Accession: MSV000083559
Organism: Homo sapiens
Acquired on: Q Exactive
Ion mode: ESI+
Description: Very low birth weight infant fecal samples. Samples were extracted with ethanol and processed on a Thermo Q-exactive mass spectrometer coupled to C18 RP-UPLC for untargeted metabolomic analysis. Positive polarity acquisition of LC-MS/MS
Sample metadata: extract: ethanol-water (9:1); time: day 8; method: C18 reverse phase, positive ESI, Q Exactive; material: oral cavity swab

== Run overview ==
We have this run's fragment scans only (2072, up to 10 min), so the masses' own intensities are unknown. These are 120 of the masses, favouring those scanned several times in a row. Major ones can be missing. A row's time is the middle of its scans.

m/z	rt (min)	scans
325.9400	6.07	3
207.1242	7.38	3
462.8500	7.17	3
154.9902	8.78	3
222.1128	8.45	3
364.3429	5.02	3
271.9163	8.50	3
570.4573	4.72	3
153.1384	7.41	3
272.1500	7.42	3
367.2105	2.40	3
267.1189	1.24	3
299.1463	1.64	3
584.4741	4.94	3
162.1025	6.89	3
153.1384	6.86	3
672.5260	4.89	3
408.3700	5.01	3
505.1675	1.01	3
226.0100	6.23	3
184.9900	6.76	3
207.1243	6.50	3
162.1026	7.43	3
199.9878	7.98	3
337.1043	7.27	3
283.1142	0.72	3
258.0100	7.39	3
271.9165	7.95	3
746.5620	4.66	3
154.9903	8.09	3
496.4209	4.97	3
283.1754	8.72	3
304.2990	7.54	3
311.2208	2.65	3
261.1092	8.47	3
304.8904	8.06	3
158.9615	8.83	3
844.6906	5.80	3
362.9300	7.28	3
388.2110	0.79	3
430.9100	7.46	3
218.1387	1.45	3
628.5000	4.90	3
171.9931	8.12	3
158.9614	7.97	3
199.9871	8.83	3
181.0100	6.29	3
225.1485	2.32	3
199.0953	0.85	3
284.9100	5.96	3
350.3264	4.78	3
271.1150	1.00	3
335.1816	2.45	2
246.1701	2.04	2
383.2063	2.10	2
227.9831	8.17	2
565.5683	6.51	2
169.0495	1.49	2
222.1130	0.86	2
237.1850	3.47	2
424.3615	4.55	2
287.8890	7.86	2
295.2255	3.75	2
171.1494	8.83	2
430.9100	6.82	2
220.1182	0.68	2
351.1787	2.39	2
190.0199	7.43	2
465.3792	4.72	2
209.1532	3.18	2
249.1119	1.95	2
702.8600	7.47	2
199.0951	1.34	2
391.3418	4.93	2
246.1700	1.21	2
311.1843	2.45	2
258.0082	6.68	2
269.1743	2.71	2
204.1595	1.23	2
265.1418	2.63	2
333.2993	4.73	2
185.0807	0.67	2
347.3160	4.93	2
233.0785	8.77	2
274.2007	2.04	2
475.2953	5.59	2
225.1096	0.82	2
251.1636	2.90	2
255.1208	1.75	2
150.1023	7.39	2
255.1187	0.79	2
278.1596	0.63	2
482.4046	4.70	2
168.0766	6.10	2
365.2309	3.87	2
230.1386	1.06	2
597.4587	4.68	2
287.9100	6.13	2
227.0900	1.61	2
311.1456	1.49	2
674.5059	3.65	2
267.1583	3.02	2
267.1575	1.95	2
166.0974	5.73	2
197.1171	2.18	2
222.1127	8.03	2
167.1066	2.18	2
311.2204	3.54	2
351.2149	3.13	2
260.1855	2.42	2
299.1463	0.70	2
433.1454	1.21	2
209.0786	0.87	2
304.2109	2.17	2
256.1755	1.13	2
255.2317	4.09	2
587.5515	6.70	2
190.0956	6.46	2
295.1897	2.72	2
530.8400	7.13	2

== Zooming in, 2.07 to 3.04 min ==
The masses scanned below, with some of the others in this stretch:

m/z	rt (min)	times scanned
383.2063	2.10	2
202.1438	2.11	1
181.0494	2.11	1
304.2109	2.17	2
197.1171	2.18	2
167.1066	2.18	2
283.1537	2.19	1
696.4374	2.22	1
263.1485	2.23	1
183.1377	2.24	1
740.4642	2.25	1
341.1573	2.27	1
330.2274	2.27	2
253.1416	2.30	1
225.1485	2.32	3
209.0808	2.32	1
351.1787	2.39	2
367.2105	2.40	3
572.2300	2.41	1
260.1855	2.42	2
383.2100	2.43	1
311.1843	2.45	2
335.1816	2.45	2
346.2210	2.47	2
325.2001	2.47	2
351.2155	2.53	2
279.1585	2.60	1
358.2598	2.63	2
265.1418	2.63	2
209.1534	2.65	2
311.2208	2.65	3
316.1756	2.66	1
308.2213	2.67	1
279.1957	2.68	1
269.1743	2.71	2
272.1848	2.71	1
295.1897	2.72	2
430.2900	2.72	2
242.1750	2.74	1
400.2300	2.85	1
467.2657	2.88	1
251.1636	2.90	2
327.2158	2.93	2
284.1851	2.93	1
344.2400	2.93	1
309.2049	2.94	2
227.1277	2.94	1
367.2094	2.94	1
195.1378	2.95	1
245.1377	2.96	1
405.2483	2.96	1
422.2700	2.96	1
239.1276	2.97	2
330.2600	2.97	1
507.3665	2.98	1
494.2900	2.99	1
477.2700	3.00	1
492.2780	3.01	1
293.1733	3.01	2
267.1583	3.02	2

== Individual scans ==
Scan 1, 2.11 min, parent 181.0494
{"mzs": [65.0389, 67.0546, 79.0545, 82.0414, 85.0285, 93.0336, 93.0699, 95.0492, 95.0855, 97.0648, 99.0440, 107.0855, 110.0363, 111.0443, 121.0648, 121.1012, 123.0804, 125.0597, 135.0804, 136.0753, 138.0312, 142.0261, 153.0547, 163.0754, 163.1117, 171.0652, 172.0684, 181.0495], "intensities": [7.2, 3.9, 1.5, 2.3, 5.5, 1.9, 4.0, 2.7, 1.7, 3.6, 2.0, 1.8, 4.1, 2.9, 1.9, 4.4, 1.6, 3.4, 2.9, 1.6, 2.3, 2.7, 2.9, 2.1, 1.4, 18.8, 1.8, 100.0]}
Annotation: The ion is C9H9O4+. May be an in-source fragment. Confidence 1.00.
Peaks: m/z 181.0495 precursor | m/z 153.0547 C8H9O3+ | m/z 142.0261 C6H6O4+• | m/z 138.0312 C7H6O3+• | m/z 125.0597 C7H9O2+ | m/z 111.0443 C6H7O2+ | m/z 110.0363 C6H6O2+• | m/z 99.0440 C5H7O2+ | m/z 97.0648 C6H9O+ | m/z 95.0492 C6H7O+ | m/z 93.0699 C7H9+ | m/z 93.0336 C6H5O+ | m/z 85.0285 C4H5O2+ | m/z 79.0545 C6H7+ | m/z 67.0546 C5H7+ | m/z 65.0389 C5H5+

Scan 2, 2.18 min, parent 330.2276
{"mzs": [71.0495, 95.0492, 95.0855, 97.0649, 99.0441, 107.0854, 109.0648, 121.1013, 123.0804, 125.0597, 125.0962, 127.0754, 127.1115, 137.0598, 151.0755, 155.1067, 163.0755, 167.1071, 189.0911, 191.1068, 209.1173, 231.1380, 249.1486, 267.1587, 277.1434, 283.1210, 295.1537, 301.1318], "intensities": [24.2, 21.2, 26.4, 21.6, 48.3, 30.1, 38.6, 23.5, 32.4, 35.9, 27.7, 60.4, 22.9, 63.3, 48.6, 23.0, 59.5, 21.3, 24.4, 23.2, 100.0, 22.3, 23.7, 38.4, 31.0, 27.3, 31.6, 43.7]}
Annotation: Best ion formula, uncertain: C17H32NO5+. This scan alone may not settle the call. Confidence 0.64.
Peaks: m/z 267.1587 C15H23O4+ | m/z 249.1486 C15H21O3+ | m/z 231.1380 C15H19O2+ | m/z 167.1071 C10H15O2+ | m/z 163.0755 C10H11O2+ | m/z 155.1067 C9H15O2+ | m/z 151.0755 C9H11O2+ | m/z 137.0598 C8H9O2+ | m/z 127.1115 C8H15O+ | m/z 127.0754 C7H11O2+ | m/z 125.0962 C8H13O+ | m/z 125.0597 C7H9O2+ | m/z 123.0804 C8H11O+ | m/z 121.1013 C9H13+ | m/z 109.0648 C7H9O+ | m/z 107.0854 C8H11+ | m/z 99.0441 C5H7O2+ | m/z 97.0649 C6H9O+ | m/z 95.0855 C7H11+ | m/z 95.0492 C6H7O+ | m/z 71.0495 C4H7O+

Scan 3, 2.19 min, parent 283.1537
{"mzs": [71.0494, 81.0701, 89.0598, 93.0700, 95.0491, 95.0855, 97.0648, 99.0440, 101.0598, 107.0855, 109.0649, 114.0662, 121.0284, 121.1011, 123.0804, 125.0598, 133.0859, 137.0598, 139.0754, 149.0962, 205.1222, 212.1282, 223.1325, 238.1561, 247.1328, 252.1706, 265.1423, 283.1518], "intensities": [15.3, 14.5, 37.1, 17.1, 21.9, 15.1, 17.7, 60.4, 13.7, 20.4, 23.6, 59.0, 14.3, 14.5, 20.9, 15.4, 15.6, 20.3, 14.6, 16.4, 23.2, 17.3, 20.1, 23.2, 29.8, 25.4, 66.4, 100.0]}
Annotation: Ion C15H23O5+, likely [M+H]+ of C15H22O5; structure open. This scan alone may not settle the call. Confidence 0.79.
Possible structures for C15H22O5 [M+H]+ (probability): artemisinin, CC1CCC2C(C)C(=O)OC3OC4(C)CCC1C32OO4 (41%) | Carabrolactone A, CC1C(=O)OC2CC3(C)OC3CC(O)C3(C)OC3CC21 (5%) | CC1CCC2C(C)C(=O)OC23C2OOC(C)(CCC13)O2 (5%) | 3,4-dimethyl-5-carboxypropyl-2-furanpentanoic acid, Cc1c(CCCCC(=O)O)oc(CCCC(=O)O)c1C (4%) | CC1CCC23OOC(C)(O2)C2OC3(C1)C(C)C(=O)C2C (3%) | none of these (42%)
Peaks: m/z 283.1518 precursor | m/z 265.1423 C15H21O4+ | m/z 247.1328 C15H19O3+ | m/z 238.1561 C14H22O3+• | m/z 223.1325 C13H19O3+ | m/z 205.1222 C13H17O2+ | m/z 149.0962 C10H13O+ | m/z 139.0754 C8H11O2+ | m/z 137.0598 C8H9O2+ | m/z 133.0859 C6H13O3+ | m/z 125.0598 C7H9O2+ | m/z 123.0804 C8H11O+ | m/z 121.1011 C9H13+ | m/z 121.0284 C7H5O2+ | m/z 109.0649 C7H9O+ | m/z 107.0855 C8H11+ | m/z 101.0598 C5H9O2+ | m/z 99.0440 C5H7O2+ | m/z 97.0648 C6H9O+ | m/z 95.0855 C7H11+ | m/z 95.0491 C6H7O+ | m/z 93.0700 C7H9+ | m/z 89.0598 C4H9O2+ | m/z 81.0701 C6H9+ | m/z 71.0494 C4H7O+

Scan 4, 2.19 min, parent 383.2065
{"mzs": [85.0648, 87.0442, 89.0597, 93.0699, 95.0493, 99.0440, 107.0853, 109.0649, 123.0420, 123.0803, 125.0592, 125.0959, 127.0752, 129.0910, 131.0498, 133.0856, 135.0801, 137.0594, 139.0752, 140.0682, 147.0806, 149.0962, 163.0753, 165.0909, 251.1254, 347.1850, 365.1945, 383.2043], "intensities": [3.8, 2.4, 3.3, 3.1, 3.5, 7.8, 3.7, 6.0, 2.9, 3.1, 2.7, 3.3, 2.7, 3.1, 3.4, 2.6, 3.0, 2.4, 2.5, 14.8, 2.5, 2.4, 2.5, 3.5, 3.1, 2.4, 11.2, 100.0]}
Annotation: Neutral losses: H2O to 365.1945, 2 H2O to 347.1850. Low-mass fragments fit 107.0853 C8H11+, 93.0699 C7H9+, 89.0597 C4H9O2+, 87.0442 C4H7O2+. Commonly read as 89.0597 (polyethylene glycol unit), though other structures fit. No confident formula. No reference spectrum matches.

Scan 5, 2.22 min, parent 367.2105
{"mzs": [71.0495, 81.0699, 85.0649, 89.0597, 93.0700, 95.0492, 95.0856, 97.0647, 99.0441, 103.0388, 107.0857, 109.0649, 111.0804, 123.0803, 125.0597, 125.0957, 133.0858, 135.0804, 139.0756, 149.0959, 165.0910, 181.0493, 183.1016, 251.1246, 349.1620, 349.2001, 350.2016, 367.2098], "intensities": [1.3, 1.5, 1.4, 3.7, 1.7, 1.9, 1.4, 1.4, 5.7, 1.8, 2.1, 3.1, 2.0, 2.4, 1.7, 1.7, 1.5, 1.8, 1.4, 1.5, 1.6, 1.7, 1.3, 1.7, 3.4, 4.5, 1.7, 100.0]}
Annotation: [M+Na]+ of C18H32O6; a weak lead is delta14-9-PhytoF, CCC(O)C=CC(O)C1CC(O)C(CCCCCCCC(=O)O)O1 or something close to it. Confidence 0.50.
Peaks: m/z 367.2098 precursor | m/z 349.2001 C18H30NaO5+ | m/z 251.1246 C12H20NaO4+ | m/z 183.1016 C10H15O3+ | m/z 181.0493 C9H9O4+ | m/z 165.0910 C10H13O2+ | m/z 149.0959 C10H13O+ | m/z 139.0756 C8H11O2+ | m/z 135.0804 C9H11O+ | m/z 133.0858 C6H13O3+ | m/z 125.0957 C8H13O+ | m/z 125.0597 C7H9O2+ | m/z 123.0803 C8H11O+ | m/z 111.0804 C7H11O+ | m/z 109.0649 C7H9O+ | m/z 107.0857 C8H11+ | m/z 103.0388 C4H7O3+ | m/z 99.0441 C5H7O2+ | m/z 97.0647 C6H9O+ | m/z 95.0856 C7H11+ | m/z 95.0492 C6H7O+ | m/z 93.0700 C7H9+ | m/z 89.0597 C4H9O2+ | m/z 85.0649 C5H9O+ | m/z 81.0699 C6H9+ | m/z 71.0495 C4H7O+

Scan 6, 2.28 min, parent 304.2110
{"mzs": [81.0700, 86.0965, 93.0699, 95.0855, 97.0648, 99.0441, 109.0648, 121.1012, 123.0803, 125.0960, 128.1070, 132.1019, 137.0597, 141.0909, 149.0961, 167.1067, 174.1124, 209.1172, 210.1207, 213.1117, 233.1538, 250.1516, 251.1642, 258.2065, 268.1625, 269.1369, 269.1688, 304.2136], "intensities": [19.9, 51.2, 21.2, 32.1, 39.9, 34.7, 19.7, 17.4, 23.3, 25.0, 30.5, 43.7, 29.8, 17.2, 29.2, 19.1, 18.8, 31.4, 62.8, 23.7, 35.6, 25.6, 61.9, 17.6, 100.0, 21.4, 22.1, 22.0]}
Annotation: Ion C15H30NO5+, likely [M+H]+ of C15H29NO5; structure open. Confidence 0.74.
Peaks: m/z 304.2136 precursor | m/z 258.2065 C14H28NO3+ | m/z 251.1642 C15H23O3+ | m/z 233.1538 C15H21O2+ | m/z 209.1172 C12H17O3+ | m/z 174.1124 C8H16NO3+ | m/z 167.1067 C10H15O2+ | m/z 149.0961 C10H13O+ | m/z 141.0909 C8H13O2+ | m/z 137.0597 C8H9O2+ | m/z 132.1019 C6H14NO2+ | m/z 128.1070 C7H14NO+ | m/z 125.0960 C8H13O+ | m/z 123.0803 C8H11O+ | m/z 121.1012 C9H13+ | m/z 109.0648 C7H9O+ | m/z 99.0441 C5H7O2+ | m/z 97.0648 C6H9O+ | m/z 95.0855 C7H11+ | m/z 93.0699 C7H9+ | m/z 86.0965 C5H12N+ | m/z 81.0700 C6H9+

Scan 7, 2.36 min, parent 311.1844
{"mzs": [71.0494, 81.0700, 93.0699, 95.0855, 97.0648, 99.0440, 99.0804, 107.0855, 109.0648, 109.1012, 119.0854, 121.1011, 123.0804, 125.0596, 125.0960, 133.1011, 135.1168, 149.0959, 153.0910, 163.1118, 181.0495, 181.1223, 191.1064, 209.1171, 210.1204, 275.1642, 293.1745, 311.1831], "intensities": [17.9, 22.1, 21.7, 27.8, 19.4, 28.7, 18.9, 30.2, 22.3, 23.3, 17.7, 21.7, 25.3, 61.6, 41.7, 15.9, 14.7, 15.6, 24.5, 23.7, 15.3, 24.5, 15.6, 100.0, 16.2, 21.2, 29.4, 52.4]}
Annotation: Best ion formula, uncertain: C17H27O5+. This scan alone may not settle the call. Confidence 0.77.
Peaks: m/z 311.1831 precursor | m/z 293.1745 C17H25O4+ | m/z 275.1642 C17H23O3+ | m/z 209.1171 C12H17O3+ | m/z 191.1064 C12H15O2+ | m/z 181.1223 C11H17O2+ | m/z 181.0495 C9H9O4+ | m/z 163.1118 C11H15O+ | m/z 153.0910 C9H13O2+ | m/z 149.0959 C10H13O+ | m/z 135.1168 C10H15+ | m/z 133.1011 C10H13+ | m/z 125.0960 C8H13O+ | m/z 125.0596 C7H9O2+ | m/z 123.0804 C8H11O+ | m/z 121.1011 C9H13+ | m/z 119.0854 C9H11+ | m/z 109.1012 C8H13+ | m/z 109.0648 C7H9O+ | m/z 107.0855 C8H11+ | m/z 99.0804 C6H11O+ | m/z 99.0440 C5H7O2+ | m/z 97.0648 C6H9O+ | m/z 95.0855 C7H11+ | m/z 93.0699 C7H9+ | m/z 81.0700 C6H9+ | m/z 71.0494 C4H7O+

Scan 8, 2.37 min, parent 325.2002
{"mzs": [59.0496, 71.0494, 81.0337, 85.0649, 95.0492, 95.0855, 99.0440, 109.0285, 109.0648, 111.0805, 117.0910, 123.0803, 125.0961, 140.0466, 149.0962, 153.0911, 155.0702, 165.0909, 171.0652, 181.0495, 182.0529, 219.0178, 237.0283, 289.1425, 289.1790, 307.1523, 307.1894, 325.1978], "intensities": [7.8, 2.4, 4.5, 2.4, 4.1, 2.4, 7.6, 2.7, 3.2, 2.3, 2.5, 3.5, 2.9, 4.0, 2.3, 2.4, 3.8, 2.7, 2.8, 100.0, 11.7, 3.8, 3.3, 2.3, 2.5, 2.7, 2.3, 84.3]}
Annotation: Ranked ion formulas (unconfirmed): C18H29O5+ 0.78. Assuming C18H29O5+: peaks explained: 181.0495 C9H9O4+, 99.0440 C5H7O2+, 95.0492 C6H7O+, 81.0337 C5H5O+, 59.0496 C3H7O+. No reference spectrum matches.

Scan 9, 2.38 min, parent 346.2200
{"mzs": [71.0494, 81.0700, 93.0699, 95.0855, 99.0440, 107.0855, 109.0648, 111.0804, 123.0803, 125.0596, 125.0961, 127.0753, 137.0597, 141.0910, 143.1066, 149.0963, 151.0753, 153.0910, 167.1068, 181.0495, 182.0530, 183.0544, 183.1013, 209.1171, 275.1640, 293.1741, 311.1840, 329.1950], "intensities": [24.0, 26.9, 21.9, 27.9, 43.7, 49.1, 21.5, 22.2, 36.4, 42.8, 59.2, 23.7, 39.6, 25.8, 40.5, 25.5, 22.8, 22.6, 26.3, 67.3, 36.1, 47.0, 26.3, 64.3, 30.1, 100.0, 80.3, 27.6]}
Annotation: Best ion formula, uncertain: C17H32NO6+. This scan alone may not settle the call. Confidence 0.73.
Peaks: m/z 329.1950 C17H29O6+ | m/z 311.1840 C17H27O5+ | m/z 293.1741 C17H25O4+ | m/z 275.1640 C17H23O3+ | m/z 183.1013 C10H15O3+ | m/z 181.0495 C9H9O4+ | m/z 167.1068 C10H15O2+ | m/z 153.0910 C9H13O2+ | m/z 151.0753 C9H11O2+ | m/z 149.0963 C10H13O+ | m/z 143.1066 C8H15O2+ | m/z 141.0910 C8H13O2+ | m/z 137.0597 C8H9O2+ | m/z 127.0753 C7H11O2+ | m/z 125.0961 C8H13O+ | m/z 125.0596 C7H9O2+ | m/z 123.0803 C8H11O+ | m/z 111.0804 C7H11O+ | m/z 109.0648 C7H9O+ | m/z 107.0855 C8H11+ | m/z 99.0440 C5H7O2+ | m/z 95.0855 C7H11+ | m/z 93.0699 C7H9+ | m/z 81.0700 C6H9+ | m/z 71.0494 C4H7O+

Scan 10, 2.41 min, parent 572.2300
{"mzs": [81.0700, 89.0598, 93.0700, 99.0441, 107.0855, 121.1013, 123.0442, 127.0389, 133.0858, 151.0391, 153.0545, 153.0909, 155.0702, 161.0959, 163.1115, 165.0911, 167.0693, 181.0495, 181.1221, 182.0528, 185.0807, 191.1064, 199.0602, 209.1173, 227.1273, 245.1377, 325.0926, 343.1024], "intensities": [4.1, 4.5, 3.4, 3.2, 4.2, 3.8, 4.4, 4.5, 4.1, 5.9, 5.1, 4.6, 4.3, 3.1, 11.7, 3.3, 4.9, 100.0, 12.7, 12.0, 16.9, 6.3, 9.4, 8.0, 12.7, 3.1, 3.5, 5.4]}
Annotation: Ion C26H38NO13+, likely [M+NH4]+ of C26H34O13; structure open. Confidence 0.90.
Possible structures for C26H34O13 [M+NH4]+ (probability): COc1cc(C(=O)OCC2OC(Oc3c(OC)cc(CCCO)cc3OC)C(O)C(O)C2O)cc(OC)c1O (in silico) (8%) | COc1cc(C(=O)OCC2OC(Oc3c(OC)cc(CC(C)O)cc3OC)C(O)C(O)C2O)cc(OC)c1O (in silico) (3%) | none of these (89%)
Peaks: m/z 343.1024 C15H19O9+ | m/z 227.1273 C12H19O4+ | m/z 209.1173 C12H17O3+ | m/z 199.0602 C9H11O5+ | m/z 191.1064 C12H15O2+ | m/z 185.0807 C9H13O4+ | m/z 181.1221 C11H17O2+ | m/z 181.0495 C9H9O4+ | m/z 167.0693 C9H11O3+ | m/z 163.1115 C11H15O+ | m/z 155.0702 C8H11O3+ | m/z 153.0909 C9H13O2+ | m/z 153.0545 C8H9O3+ | m/z 151.0391 C8H7O3+ | m/z 133.0858 C6H13O3+ | m/z 127.0389 C6H7O3+ | m/z 123.0442 C7H7O2+ | m/z 107.0855 C8H11+ | m/z 89.0598 C4H9O2+ | m/z 81.0700 C6H9+

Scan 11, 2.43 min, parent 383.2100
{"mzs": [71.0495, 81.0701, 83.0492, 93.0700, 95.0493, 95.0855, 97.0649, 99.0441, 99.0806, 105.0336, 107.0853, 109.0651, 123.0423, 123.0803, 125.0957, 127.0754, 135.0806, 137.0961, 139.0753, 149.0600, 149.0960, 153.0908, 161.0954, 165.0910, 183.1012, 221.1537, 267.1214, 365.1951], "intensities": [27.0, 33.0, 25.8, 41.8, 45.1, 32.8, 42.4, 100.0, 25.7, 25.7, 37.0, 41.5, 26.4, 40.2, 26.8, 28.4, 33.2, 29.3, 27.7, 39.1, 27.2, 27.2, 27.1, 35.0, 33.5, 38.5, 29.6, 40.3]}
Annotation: Low-mass fragments fit 107.0853 C8H11+, 95.0855 C7H11+, 93.0700 C7H9+, 81.0701 C6H9+. Ranked ion formulas (unconfirmed): C17H35O7S+ 0.22. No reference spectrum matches.

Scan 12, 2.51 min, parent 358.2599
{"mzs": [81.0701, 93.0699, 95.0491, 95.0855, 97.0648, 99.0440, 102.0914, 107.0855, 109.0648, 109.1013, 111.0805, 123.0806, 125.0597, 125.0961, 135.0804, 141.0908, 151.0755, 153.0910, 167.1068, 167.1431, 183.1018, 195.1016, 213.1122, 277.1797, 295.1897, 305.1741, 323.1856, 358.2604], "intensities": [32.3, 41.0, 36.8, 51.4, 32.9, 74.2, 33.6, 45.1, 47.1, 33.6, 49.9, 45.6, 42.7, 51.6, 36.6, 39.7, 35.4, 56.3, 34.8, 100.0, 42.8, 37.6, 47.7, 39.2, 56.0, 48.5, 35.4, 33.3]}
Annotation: Best ion formula, uncertain: C19H36NO5+. Confidence 0.56.
Peaks: m/z 358.2604 precursor | m/z 295.1897 C17H27O4+ | m/z 277.1797 C17H25O3+ | m/z 213.1122 C11H17O4+ | m/z 195.1016 C11H15O3+ | m/z 183.1018 C10H15O3+ | m/z 167.1431 C11H19O+ | m/z 167.1068 C10H15O2+ | m/z 153.0910 C9H13O2+ | m/z 151.0755 C9H11O2+ | m/z 141.0908 C8H13O2+ | m/z 135.0804 C9H11O+ | m/z 125.0961 C8H13O+ | m/z 125.0597 C7H9O2+ | m/z 123.0806 C8H11O+ | m/z 111.0805 C7H11O+ | m/z 109.1013 C8H13+ | m/z 109.0648 C7H9O+ | m/z 107.0855 C8H11+ | m/z 102.0914 C5H12NO+ | m/z 99.0440 C5H7O2+ | m/z 97.0648 C6H9O+ | m/z 95.0855 C7H11+ | m/z 95.0491 C6H7O+ | m/z 93.0699 C7H9+ | m/z 81.0701 C6H9+

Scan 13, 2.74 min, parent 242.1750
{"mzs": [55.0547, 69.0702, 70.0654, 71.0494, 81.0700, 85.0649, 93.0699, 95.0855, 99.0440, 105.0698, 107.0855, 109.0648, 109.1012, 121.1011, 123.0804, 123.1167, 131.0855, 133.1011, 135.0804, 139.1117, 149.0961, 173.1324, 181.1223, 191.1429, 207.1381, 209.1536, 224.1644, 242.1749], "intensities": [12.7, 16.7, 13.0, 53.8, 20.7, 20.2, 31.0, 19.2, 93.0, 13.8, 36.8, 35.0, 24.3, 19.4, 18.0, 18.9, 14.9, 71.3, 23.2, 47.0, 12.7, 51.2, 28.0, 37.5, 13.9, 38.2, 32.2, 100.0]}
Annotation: Best ion formula, uncertain: C13H24NO3+. Confidence 0.78.
Peaks: m/z 242.1749 precursor | m/z 224.1644 C13H22NO2+ | m/z 207.1381 C13H19O2+ | m/z 181.1223 C11H17O2+ | m/z 149.0961 C10H13O+ | m/z 139.1117 C9H15O+ | m/z 133.1011 C10H13+ | m/z 131.0855 C10H11+ | m/z 123.1167 C9H15+ | m/z 123.0804 C8H11O+ | m/z 121.1011 C9H13+ | m/z 109.1012 C8H13+ | m/z 109.0648 C7H9O+ | m/z 107.0855 C8H11+ | m/z 105.0698 C8H9+ | m/z 99.0440 C5H7O2+ | m/z 95.0855 C7H11+ | m/z 93.0699 C7H9+ | m/z 85.0649 C5H9O+ | m/z 81.0700 C6H9+ | m/z 71.0494 C4H7O+ | m/z 70.0654 C4H8N+ | m/z 69.0702 C5H9+ | m/z 55.0547 C4H7+

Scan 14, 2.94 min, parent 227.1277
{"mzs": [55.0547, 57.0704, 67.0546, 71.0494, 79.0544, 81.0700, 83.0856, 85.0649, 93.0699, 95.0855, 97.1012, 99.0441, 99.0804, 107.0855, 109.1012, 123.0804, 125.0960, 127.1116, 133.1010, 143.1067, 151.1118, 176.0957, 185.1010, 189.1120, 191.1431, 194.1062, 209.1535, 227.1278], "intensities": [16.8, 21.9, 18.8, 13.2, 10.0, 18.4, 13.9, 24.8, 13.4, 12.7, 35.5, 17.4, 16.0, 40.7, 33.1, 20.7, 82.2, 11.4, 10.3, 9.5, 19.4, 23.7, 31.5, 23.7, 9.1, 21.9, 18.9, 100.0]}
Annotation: Ion C12H19O4+, likely [M+H]+ of C12H18O4; structure open. Confidence 0.75.
Peaks: m/z 227.1278 precursor | m/z 189.1120 C9H17O4+ | m/z 151.1118 C10H15O+ | m/z 143.1067 C8H15O2+ | m/z 133.1010 C10H13+ | m/z 127.1116 C8H15O+ | m/z 125.0960 C8H13O+ | m/z 123.0804 C8H11O+ | m/z 109.1012 C8H13+ | m/z 107.0855 C8H11+ | m/z 99.0804 C6H11O+ | m/z 99.0441 C5H7O2+ | m/z 97.1012 C7H13+ | m/z 95.0855 C7H11+ | m/z 93.0699 C7H9+ | m/z 85.0649 C5H9O+ | m/z 83.0856 C6H11+ | m/z 81.0700 C6H9+ | m/z 79.0544 C6H7+ | m/z 71.0494 C4H7O+ | m/z 67.0546 C5H7+ | m/z 57.0704 C4H9+ | m/z 55.0547 C4H7+

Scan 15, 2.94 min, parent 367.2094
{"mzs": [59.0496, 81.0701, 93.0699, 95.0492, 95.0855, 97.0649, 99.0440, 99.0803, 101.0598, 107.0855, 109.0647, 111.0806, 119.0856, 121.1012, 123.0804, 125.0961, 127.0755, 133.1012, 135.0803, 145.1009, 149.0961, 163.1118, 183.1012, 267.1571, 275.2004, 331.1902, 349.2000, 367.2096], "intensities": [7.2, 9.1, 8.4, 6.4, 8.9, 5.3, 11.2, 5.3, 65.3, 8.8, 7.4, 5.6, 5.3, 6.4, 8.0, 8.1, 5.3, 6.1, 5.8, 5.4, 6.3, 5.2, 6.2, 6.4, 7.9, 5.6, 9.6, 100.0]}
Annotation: Ion C20H31O6+, likely [M+H]+ of C20H30O6; structure open. This scan alone may not settle the call. Confidence 0.74.
Peaks: m/z 367.2096 precursor | m/z 349.2000 C20H29O5+ | m/z 331.1902 C20H27O4+ | m/z 275.2004 C18H27O2+ | m/z 267.1571 C15H23O4+ | m/z 183.1012 C10H15O3+ | m/z 163.1118 C11H15O+ | m/z 149.0961 C10H13O+ | m/z 145.1009 C11H13+ | m/z 135.0803 C9H11O+ | m/z 133.1012 C10H13+ | m/z 127.0755 C7H11O2+ | m/z 125.0961 C8H13O+ | m/z 123.0804 C8H11O+ | m/z 121.1012 C9H13+ | m/z 119.0856 C9H11+ | m/z 111.0806 C7H11O+ | m/z 109.0647 C7H9O+ | m/z 107.0855 C8H11+ | m/z 101.0598 C5H9O2+ | m/z 99.0803 C6H11O+ | m/z 99.0440 C5H7O2+ | m/z 97.0649 C6H9O+ | m/z 95.0855 C7H11+ | m/z 95.0492 C6H7O+ | m/z 93.0699 C7H9+ | m/z 81.0701 C6H9+ | m/z 59.0496 C3H7O+

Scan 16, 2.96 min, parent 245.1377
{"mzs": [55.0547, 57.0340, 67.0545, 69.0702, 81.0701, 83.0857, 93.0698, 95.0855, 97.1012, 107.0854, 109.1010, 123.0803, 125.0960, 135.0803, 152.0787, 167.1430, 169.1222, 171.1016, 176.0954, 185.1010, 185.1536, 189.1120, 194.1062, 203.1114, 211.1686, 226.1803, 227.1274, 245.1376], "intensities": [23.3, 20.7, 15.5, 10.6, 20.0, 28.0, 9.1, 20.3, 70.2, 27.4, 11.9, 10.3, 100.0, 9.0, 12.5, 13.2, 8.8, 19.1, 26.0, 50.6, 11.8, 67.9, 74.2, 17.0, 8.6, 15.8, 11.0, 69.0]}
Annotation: Best ion formula, uncertain: C12H21O5+. Confidence 0.89.
Peaks: m/z 245.1376 precursor | m/z 227.1274 C12H19O4+ | m/z 189.1120 C9H17O4+ | m/z 171.1016 C9H15O3+ | m/z 169.1222 C10H17O2+ | m/z 167.1430 C11H19O+ | m/z 135.0803 C9H11O+ | m/z 125.0960 C8H13O+ | m/z 123.0803 C8H11O+ | m/z 109.1010 C8H13+ | m/z 107.0854 C8H11+ | m/z 97.1012 C7H13+ | m/z 95.0855 C7H11+ | m/z 93.0698 C7H9+ | m/z 83.0857 C6H11+ | m/z 81.0701 C6H9+ | m/z 69.0702 C5H9+ | m/z 67.0545 C5H7+ | m/z 57.0340 C3H5O+ | m/z 55.0547 C4H7+

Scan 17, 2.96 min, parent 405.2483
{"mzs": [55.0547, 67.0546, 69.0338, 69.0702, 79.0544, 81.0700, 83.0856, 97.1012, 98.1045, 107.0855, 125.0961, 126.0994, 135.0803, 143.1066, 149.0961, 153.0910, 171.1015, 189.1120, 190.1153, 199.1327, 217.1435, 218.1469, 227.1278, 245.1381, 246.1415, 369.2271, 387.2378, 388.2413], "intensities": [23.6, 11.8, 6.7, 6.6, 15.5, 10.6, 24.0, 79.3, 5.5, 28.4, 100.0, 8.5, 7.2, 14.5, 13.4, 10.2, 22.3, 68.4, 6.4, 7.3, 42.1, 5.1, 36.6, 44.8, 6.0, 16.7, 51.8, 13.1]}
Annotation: Best ion formula, uncertain: C20H37O8+.
Peaks: m/z 387.2378 C20H35O7+ | m/z 369.2271 C20H33O6+ | m/z 245.1381 C12H21O5+ | m/z 227.1278 C12H19O4+ | m/z 217.1435 C11H21O4+ | m/z 199.1327 C11H19O3+ | m/z 189.1120 C9H17O4+ | m/z 171.1015 C9H15O3+ | m/z 153.0910 C9H13O2+ | m/z 149.0961 C10H13O+ | m/z 143.1066 C8H15O2+ | m/z 135.0803 C9H11O+ | m/z 125.0961 C8H13O+ | m/z 107.0855 C8H11+ | m/z 97.1012 C7H13+ | m/z 83.0856 C6H11+ | m/z 81.0700 C6H9+ | m/z 79.0544 C6H7+ | m/z 69.0702 C5H9+ | m/z 69.0338 C4H5O+ | m/z 67.0546 C5H7+ | m/z 55.0547 C4H7+

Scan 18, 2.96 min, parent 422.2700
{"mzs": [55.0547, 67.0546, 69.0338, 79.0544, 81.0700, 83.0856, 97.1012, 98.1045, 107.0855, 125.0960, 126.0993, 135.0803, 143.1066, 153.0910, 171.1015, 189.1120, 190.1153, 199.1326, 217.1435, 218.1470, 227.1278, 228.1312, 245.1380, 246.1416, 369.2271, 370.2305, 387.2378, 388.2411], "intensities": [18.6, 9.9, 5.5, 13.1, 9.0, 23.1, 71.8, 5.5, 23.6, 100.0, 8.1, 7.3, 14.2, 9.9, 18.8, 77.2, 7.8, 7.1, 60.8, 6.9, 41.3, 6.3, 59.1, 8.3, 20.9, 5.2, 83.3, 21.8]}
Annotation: Low-mass fragments fit 107.0855 C8H11+, 97.1012 C7H13+, 83.0856 C6H11+, 81.0700 C6H9+, 79.0544 C6H7+, 67.0546 C5H7+, 55.0547 C4H7+. No confident formula. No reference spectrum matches.

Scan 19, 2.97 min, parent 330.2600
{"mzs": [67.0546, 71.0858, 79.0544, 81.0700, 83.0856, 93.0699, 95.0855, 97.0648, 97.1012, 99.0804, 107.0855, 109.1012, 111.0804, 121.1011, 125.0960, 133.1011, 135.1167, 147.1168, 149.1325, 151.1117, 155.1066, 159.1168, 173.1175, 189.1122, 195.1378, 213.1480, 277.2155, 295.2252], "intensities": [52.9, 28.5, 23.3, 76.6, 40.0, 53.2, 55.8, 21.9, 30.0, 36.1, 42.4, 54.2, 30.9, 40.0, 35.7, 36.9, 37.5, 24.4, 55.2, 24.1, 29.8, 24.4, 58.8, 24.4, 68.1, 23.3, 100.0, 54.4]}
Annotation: Low-mass fragments fit 121.1011 C9H13+, 109.1012 C8H13+, 107.0855 C8H11+, 97.1012 C7H13+, 95.0855 C7H11+, 93.0699 C7H9+, 83.0856 C6H11+, 81.0700 C6H9+, 79.0544 C6H7+, 71.0858 C5H11+, 67.0546 C5H7+. No confident formula. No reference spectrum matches.

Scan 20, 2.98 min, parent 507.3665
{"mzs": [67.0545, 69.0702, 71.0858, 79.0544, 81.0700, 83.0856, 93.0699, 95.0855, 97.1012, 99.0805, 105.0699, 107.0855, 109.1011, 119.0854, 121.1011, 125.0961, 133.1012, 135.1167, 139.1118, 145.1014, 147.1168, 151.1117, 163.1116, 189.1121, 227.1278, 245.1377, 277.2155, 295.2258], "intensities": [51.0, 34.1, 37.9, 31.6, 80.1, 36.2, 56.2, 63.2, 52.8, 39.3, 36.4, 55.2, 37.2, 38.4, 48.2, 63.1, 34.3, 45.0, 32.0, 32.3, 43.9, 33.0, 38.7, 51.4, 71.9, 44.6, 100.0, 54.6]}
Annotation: Ion C30H51O6+, likely [M+H]+ of C30H50O6; structure open. Confidence 0.71.
Peaks: m/z 295.2258 C18H31O3+ | m/z 277.2155 C18H29O2+ | m/z 245.1377 C12H21O5+ | m/z 227.1278 C12H19O4+ | m/z 189.1121 C9H17O4+ | m/z 163.1116 C11H15O+ | m/z 151.1117 C10H15O+ | m/z 147.1168 C11H15+ | m/z 145.1014 C11H13+ | m/z 139.1118 C9H15O+ | m/z 135.1167 C10H15+ | m/z 133.1012 C10H13+ | m/z 125.0961 C8H13O+ | m/z 121.1011 C9H13+ | m/z 119.0854 C9H11+ | m/z 109.1011 C8H13+ | m/z 107.0855 C8H11+ | m/z 105.0699 C8H9+ | m/z 99.0805 C6H11O+ | m/z 97.1012 C7H13+ | m/z 95.0855 C7H11+ | m/z 93.0699 C7H9+ | m/z 83.0856 C6H11+ | m/z 81.0700 C6H9+ | m/z 79.0544 C6H7+ | m/z 71.0858 C5H11+ | m/z 69.0702 C5H9+ | m/z 67.0545 C5H7+

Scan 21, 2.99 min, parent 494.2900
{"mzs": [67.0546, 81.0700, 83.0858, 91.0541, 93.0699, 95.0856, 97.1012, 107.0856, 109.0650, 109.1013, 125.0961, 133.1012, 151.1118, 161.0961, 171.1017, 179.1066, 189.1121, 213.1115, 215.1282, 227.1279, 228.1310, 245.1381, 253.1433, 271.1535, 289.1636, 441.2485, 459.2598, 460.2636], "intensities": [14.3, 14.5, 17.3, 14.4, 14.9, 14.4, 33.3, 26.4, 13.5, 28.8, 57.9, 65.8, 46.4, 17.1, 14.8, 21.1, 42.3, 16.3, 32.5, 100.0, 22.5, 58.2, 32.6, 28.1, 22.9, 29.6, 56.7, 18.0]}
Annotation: Low-mass fragments fit 133.1012 C10H13+, 109.1013 C8H13+, 107.0856 C8H11+, 97.1012 C7H13+, 95.0856 C7H11+, 93.0699 C7H9+, 91.0541 C7H7+, 83.0858 C6H11+, 81.0700 C6H9+, 67.0546 C5H7+. Ranked ion formulas (unconfirmed): C27H44NO5S+ 0.10. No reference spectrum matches.

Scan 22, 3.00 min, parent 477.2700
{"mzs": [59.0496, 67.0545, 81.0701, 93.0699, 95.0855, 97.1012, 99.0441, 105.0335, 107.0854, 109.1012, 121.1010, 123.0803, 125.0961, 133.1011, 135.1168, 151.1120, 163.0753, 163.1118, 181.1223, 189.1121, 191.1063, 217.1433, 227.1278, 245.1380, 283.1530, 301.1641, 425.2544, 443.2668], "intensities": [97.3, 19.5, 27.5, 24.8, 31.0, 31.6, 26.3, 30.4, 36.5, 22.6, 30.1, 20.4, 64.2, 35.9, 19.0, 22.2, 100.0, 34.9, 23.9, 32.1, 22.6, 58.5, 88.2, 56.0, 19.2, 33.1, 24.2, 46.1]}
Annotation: Best ion formula, uncertain: C23H41O10+. This ion alone may not settle the call. Confidence 0.55.
Peaks: m/z 301.1641 C15H25O6+ | m/z 283.1530 C15H23O5+ | m/z 245.1380 C12H21O5+ | m/z 227.1278 C12H19O4+ | m/z 217.1433 C11H21O4+ | m/z 191.1063 C12H15O2+ | m/z 189.1121 C9H17O4+ | m/z 181.1223 C11H17O2+ | m/z 163.1118 C11H15O+ | m/z 163.0753 C10H11O2+ | m/z 151.1120 C10H15O+ | m/z 135.1168 C10H15+ | m/z 133.1011 C10H13+ | m/z 125.0961 C8H13O+ | m/z 123.0803 C8H11O+ | m/z 121.1010 C9H13+ | m/z 109.1012 C8H13+ | m/z 107.0854 C8H11+ | m/z 105.0335 C7H5O+ | m/z 99.0441 C5H7O2+ | m/z 97.1012 C7H13+ | m/z 95.0855 C7H11+ | m/z 93.0699 C7H9+ | m/z 81.0701 C6H9+ | m/z 67.0545 C5H7+ | m/z 59.0496 C3H7O+

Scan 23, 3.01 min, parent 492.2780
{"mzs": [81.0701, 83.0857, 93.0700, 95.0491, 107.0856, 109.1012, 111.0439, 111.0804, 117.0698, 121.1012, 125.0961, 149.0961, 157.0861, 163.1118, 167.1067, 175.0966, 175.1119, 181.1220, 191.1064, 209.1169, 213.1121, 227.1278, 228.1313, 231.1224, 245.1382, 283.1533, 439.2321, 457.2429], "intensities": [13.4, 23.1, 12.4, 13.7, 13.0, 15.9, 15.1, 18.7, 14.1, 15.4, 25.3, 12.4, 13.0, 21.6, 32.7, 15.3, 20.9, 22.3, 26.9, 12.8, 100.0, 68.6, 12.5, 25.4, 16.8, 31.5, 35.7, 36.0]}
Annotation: Best ion formula, uncertain: C23H42NO10+.
Peaks: m/z 457.2429 C23H37O9+ | m/z 439.2321 C23H35O8+ | m/z 283.1533 C15H23O5+ | m/z 245.1382 C12H21O5+ | m/z 231.1224 C11H19O5+ | m/z 227.1278 C12H19O4+ | m/z 213.1121 C11H17O4+ | m/z 209.1169 C12H17O3+ | m/z 191.1064 C12H15O2+ | m/z 181.1220 C11H17O2+ | m/z 175.1119 C12H15O+ | m/z 175.0966 C8H15O4+ | m/z 167.1067 C10H15O2+ | m/z 163.1118 C11H15O+ | m/z 157.0861 C8H13O3+ | m/z 149.0961 C10H13O+ | m/z 125.0961 C8H13O+ | m/z 121.1012 C9H13+ | m/z 117.0698 C9H9+ | m/z 111.0804 C7H11O+ | m/z 111.0439 C6H7O2+ | m/z 109.1012 C8H13+ | m/z 107.0856 C8H11+ | m/z 95.0491 C6H7O+ | m/z 93.0700 C7H9+ | m/z 83.0857 C6H11+ | m/z 81.0701 C6H9+

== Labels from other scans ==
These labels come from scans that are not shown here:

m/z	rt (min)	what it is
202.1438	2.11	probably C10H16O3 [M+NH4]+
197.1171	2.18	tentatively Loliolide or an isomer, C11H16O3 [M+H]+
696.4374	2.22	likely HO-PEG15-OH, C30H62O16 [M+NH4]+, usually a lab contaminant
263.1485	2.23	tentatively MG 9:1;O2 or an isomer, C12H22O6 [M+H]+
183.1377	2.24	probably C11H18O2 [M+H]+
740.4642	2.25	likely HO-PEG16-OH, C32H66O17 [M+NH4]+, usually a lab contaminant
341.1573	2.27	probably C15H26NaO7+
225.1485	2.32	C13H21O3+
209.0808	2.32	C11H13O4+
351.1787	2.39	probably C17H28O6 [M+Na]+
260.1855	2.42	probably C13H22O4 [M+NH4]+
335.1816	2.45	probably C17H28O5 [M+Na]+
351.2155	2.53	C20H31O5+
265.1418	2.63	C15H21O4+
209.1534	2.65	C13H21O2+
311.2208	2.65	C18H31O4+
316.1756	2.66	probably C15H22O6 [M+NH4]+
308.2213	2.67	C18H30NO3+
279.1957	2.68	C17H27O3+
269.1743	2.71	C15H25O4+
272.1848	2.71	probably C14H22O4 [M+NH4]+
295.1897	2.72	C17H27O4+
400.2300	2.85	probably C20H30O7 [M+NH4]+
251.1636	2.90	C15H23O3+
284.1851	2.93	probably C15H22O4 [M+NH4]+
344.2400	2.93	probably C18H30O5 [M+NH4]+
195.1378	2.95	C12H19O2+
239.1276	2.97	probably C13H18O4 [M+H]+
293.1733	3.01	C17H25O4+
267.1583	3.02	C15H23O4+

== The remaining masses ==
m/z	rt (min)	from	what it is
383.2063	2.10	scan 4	no label
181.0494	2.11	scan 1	C9H9O4+
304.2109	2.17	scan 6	probably C15H29NO5 [M+H]+
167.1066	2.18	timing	probably [M+H-H2O]+ of the molecule that gives 202.1438 (C10H16O3)
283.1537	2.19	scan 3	probably C15H22O5 [M+H]+
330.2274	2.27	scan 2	tentatively C17H32NO5+
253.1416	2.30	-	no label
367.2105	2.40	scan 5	tentatively delta14-9-PhytoF or an isomer, C18H32O6 [M+Na]+
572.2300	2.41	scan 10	probably C26H34O13 [M+NH4]+
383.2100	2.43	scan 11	no label
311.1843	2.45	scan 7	tentatively C17H27O5+
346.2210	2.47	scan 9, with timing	probably [M+NH4]+ of the molecule that gives 351.1787 (C17H28O6)
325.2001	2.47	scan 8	no label
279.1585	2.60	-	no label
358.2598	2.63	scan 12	tentatively C19H36NO5+
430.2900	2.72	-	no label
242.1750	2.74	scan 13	tentatively C13H24NO3+
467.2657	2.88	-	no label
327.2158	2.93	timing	probably [M+H]+ of the molecule that gives 344.2400 (C18H30O5)
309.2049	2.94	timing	probably [M+H-H2O]+ of the molecule that gives 344.2400 (C18H30O5)
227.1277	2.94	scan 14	probably C12H18O4 [M+H]+
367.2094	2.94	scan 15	probably C20H30O6 [M+H]+
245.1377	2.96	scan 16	tentatively C12H21O5+
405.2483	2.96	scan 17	tentatively C20H37O8+
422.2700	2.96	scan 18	no label
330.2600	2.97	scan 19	no label
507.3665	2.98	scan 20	probably C30H50O6 [M+H]+
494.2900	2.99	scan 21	no label
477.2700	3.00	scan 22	tentatively C23H41O10+
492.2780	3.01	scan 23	tentatively C23H42NO10+

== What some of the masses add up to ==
- At 2.11 min, 2 masses probably come from one molecule, C10H16O3: 202.1438 [M+NH4]+ and 167.1066 [M+H-H2O]+.
- At 2.39 min, 2 masses probably come from one molecule, C17H28O6: 351.1787 [M+Na]+ and 346.2210 [M+NH4]+.
- At 2.93 min, 3 masses probably come from one molecule, C18H30O5: 344.2400 [M+NH4]+, 327.2158 [M+H]+ and 309.2049 [M+H-H2O]+.